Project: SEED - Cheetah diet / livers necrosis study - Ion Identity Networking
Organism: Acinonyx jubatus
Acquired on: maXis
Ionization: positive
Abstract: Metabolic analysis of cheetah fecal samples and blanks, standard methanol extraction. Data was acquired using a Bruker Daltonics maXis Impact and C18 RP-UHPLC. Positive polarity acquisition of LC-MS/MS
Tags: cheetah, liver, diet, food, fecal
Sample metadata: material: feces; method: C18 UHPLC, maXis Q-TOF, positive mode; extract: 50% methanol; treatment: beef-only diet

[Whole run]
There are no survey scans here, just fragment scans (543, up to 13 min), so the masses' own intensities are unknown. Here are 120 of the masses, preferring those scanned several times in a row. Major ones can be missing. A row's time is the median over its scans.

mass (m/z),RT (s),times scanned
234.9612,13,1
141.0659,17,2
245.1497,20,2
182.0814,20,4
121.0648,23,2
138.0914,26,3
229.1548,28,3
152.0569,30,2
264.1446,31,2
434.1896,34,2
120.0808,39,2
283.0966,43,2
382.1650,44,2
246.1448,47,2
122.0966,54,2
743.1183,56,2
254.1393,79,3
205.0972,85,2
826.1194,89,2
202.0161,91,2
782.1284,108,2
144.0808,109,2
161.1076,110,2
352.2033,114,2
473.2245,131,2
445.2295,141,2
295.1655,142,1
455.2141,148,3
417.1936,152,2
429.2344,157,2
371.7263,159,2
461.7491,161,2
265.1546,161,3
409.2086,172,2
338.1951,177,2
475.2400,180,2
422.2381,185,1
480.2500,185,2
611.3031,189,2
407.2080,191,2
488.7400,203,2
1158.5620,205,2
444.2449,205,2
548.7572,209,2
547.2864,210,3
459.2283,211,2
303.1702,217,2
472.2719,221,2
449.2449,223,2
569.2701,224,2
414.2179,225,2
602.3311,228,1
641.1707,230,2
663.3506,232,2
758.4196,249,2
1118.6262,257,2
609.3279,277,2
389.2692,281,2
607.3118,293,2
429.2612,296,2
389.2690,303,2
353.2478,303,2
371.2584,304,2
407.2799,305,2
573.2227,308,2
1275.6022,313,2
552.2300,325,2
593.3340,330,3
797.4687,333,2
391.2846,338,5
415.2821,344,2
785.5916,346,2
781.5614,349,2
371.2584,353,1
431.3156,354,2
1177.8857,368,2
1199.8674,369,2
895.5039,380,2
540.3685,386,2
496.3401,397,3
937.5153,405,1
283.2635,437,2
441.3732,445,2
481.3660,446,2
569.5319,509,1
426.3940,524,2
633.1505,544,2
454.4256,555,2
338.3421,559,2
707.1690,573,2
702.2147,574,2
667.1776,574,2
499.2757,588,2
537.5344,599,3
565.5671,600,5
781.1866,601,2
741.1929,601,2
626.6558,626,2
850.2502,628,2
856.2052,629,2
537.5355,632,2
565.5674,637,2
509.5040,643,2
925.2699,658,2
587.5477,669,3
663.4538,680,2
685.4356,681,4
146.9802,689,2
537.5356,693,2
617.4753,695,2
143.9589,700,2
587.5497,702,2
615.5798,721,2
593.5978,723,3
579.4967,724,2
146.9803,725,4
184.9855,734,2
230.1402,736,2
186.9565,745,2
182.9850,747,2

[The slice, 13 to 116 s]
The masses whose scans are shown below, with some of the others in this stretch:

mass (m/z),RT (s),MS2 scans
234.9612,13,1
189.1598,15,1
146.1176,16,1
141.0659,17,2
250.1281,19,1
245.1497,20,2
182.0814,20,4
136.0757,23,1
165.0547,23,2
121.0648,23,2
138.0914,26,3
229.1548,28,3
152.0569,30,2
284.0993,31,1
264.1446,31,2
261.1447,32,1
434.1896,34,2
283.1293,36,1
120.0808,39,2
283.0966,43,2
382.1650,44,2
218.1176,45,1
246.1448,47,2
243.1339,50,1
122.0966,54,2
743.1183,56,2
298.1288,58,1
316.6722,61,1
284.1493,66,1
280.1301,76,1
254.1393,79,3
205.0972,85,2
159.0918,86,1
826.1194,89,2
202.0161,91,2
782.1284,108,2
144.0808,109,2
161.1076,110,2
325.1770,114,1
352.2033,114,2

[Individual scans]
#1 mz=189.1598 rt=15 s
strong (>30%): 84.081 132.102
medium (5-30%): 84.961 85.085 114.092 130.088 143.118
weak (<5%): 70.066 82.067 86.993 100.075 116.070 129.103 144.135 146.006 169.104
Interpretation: Composition C9H21N2O2+; not identified further. Confidence 1.00.
Candidates for C9H20N2O2 [M]+, with the chance of each:
  Nepsilon,nepsilon,nepsilon-trimethyllysine, C[N+](C)(C)CCCCC(N)C(=O)[O-] 0.21
  other 0.79

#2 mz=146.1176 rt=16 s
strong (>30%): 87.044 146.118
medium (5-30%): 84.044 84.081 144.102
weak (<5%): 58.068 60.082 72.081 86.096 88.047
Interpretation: Composition C7H16NO2+; not identified further. Confidence 1.00.

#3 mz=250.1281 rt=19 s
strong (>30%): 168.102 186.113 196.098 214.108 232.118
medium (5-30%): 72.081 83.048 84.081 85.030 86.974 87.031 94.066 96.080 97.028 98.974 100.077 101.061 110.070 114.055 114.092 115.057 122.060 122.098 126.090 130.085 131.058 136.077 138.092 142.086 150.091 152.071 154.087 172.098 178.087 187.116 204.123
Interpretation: Assigned ions: 232.118 C10H18NO5+, 214.108 C10H16NO4+, 186.113 C9H16NO3+, 168.102 C9H14NO2+. Ion C10H20NO6+, likely [M+H]+ of C10H19NO6; structure open. Confidence 0.97.
Candidates for C10H19NO6 [M+H]+, with the chance of each:
  O=C(O)CCCCNCC(=O)C(O)C(O)CO (in silico) 0.06
  O=C(O)CCCCNCC1(O)OCC(O)C1O 0.05
  other 0.89

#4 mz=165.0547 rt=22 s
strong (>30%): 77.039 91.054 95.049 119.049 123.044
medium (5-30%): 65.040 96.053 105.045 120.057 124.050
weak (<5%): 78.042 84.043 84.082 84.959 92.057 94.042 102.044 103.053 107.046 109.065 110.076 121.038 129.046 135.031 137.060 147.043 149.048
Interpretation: Assigned ions: 123.044 C7H7O2+, 119.049 C8H7O+, 95.049 C6H7O+, 77.039 C6H5+. Level 3: related to the [M+H-H2O]+ ion of Tropic acid, O=C(O)C(CO)c1ccccc1, with +O (+15.9949 Da). Ion formula C9H9O3+. The scaffold is a hypothesis.

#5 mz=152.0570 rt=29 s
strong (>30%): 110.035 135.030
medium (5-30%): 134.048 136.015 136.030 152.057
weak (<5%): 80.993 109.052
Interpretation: Composition C5H6N5O+; not identified further. Confidence 1.00.

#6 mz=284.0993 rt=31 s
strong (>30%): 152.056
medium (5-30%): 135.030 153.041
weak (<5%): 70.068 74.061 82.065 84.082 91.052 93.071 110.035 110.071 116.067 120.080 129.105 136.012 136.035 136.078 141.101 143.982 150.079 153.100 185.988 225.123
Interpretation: Fragments: 153.041 C5H5N4O2+, 135.030 C5H3N4O+, 110.035 C4H4N3O+. Ion C10H14N5O5+, likely [M+H]+ of C10H13N5O5; structure open. Confidence 0.98. Class: Purine nucleosides.
Candidates for C10H13N5O5 [M+H]+, with the chance of each:
  Guanosine, Nc1nc2c(ncn2C2OC(CO)C(O)C2O)c(=O)[nH]1 0.43
  other 0.57

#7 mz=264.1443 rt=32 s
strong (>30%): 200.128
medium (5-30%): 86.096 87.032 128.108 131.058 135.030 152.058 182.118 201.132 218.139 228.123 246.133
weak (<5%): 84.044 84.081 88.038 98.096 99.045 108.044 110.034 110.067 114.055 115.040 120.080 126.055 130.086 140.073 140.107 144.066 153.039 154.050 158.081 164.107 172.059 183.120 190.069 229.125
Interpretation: Assigned product ions: 200.128 C10H18NO3+, 182.118 C10H16NO2+. Ion C11H22NO6+, likely [M+H]+ of C11H21NO6; structure open. Confidence 0.97. Class: Carboxylic acids and derivatives.
Candidates for C11H21NO6 [M+H]+, with the chance of each:
  CC(C)CC(NCC(=O)C(O)C(O)CO)C(=O)O 0.19
  CC(C)CC(NCC1(O)OCC(O)C1O)C(=O)O (in silico) 0.16
  other 0.65

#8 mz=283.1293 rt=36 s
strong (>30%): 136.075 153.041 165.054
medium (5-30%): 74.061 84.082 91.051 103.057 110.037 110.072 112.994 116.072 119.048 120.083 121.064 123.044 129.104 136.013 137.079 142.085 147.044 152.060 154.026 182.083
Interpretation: Ion formula probably C13H19N2O5+. Confidence 0.70. Class: Carboxylic acids and derivatives.
Candidates for C13H18N2O5 [M+H]+, with the chance of each:
  Thr-Tyr, CC(O)C(N)C(=O)NC(Cc1ccc(O)cc1)C(=O)O 0.21
  other 0.79

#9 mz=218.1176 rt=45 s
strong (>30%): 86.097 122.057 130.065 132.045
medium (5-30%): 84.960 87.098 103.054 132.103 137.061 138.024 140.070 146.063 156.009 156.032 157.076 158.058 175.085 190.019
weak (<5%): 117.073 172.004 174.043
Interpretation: By mass alone: 157.076 C10H9N2+, 140.070 C7H10NO2+, 130.065 C9H8N+, 103.054 C8H7+, 86.097 C5H12N+. Commonly read as 130.065 (indole methylene), 86.097 (leucine or isoleucine immonium), though other structures fit. No formula scored well. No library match.

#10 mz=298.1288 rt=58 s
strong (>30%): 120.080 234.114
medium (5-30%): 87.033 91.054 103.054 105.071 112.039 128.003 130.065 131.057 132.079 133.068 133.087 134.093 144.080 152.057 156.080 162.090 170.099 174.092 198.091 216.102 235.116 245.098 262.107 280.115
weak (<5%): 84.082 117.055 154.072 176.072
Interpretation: Neutral losses: 2 H2O to 262.107, CH2O2 + H2O to 234.114. Ion formula probably C14H20NO6+. This spectrum alone may not be enough to confirm it.

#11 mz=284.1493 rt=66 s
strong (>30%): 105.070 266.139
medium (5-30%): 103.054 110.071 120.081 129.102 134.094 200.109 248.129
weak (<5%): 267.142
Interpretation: Ion C14H22NO5+, likely [M+H]+ of C14H21NO5; structure open. Confidence 1.00.

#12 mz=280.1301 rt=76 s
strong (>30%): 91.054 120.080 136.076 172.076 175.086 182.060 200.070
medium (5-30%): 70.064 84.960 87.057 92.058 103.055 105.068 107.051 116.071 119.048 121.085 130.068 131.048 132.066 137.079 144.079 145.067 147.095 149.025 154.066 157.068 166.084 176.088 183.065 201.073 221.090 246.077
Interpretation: Assigned ions: 200.070 C12H10NO2+, 182.060 C12H8NO+, 175.086 C10H11N2O+, 136.076 C8H10NO+, 120.080 C8H10N+, 91.054 C7H7+. Tentatively asparaginyl-phenylalanine, NC(=O)CC(N)C(=O)NC(Cc1ccccc1)C(=O)O or a related isomer (C13H17N3O4, [M+H]+). Confidence 0.56. Class: Carboxylic acids and derivatives.

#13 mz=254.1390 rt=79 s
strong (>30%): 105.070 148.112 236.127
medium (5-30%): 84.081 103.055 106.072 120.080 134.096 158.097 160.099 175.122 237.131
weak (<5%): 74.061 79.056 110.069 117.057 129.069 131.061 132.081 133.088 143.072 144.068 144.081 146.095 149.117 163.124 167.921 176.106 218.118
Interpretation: Ion C13H20NO4+, likely [M+H]+ of C13H19NO4; structure open. Confidence 0.85.

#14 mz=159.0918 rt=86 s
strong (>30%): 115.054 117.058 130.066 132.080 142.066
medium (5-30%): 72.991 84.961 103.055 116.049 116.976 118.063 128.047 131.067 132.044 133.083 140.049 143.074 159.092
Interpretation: Neutral losses: NH3 to 142.066, HCN to 132.080. Ion formula probably C10H11N2+. This spectrum alone may not be enough to confirm it. Confidence 0.66.
Candidates for C10H10N2 [M+H]+, with the chance of each:
  Nicotyrine, Cn1cccc1-c1cccnc1 0.07
  1,5-Naphthalenediamine, Nc1cccc2c(N)cccc12 0.04
  2-methyl-8-quinolinamine, Cc1ccc2cccc(N)c2n1 0.03
  other 0.86

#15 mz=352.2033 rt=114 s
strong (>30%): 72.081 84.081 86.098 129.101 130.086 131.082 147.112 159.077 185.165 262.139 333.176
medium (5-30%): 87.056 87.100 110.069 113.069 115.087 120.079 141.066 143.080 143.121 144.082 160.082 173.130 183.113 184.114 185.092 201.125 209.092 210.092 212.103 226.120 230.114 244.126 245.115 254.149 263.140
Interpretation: By mass alone: 159.077 C6H11N2O3+, 131.082 C5H11N2O2+, 130.086 C6H12NO2+, 115.087 C5H11N2O+, 84.081 C5H10N+. Commonly read as 84.081 (lysine or pipecolate immonium), though other structures fit. No formula scored well. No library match.

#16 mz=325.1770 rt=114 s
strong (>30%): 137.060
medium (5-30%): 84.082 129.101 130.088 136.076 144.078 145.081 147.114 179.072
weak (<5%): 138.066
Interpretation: By mass alone: 137.060 C8H9O2+, 136.076 C8H10NO+. No formula scored well. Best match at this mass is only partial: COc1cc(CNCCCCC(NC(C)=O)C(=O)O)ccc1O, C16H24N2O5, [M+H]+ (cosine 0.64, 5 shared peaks).

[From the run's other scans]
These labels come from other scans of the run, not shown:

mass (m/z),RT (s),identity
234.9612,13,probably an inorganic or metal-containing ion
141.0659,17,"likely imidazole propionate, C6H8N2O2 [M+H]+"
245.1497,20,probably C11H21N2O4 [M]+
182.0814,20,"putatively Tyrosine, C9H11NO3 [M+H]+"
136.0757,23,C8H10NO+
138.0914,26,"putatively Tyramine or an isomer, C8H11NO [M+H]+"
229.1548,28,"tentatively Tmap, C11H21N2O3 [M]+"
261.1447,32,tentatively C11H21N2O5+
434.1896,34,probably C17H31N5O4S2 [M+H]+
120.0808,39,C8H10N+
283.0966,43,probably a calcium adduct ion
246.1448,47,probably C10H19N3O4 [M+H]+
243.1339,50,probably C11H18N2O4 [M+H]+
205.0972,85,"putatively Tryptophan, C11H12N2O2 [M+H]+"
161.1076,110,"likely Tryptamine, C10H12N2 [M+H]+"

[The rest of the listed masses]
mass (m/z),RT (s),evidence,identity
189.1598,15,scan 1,C9H21N2O2+
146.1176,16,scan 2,C7H16NO2+
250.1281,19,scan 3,probably C10H19NO6 [M+H]+
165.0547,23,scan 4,C9H9O3+
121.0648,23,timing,probably [M+H-NH3]+ of the molecule that gives 138.0914 (putatively Tyramine or an isomer)
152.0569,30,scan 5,C5H6N5O+
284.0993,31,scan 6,probably C10H13N5O5 [M+H]+
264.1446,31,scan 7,probably C11H21NO6 [M+H]+
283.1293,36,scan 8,tentatively C13H19N2O5+
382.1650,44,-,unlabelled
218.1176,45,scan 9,unlabelled
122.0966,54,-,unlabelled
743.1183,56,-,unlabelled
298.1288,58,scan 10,tentatively C14H20NO6+
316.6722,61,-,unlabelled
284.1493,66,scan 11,probably C14H21NO5 [M+H]+
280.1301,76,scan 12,"tentatively asparaginyl-phenylalanine or an isomer, C13H17N3O4 [M+H]+"
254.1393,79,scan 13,probably C13H19NO4 [M+H]+
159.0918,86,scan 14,tentatively C10H11N2+
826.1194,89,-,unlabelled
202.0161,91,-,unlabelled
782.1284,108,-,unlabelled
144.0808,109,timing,probably [M+H-NH3]+ of the molecule that gives 161.1076 (likely Tryptamine)
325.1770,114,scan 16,unlabelled
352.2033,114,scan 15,unlabelled

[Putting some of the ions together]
- At 26 s, 2 masses probably come from one molecule, putatively Tyramine or an isomer (C8H11NO): 138.0914 [M+H]+ and 121.0648 [M+H-NH3]+.
- At 110 s, 2 masses probably come from one molecule, likely Tryptamine (C10H12N2): 161.1076 [M+H]+ and 144.0808 [M+H-NH3]+.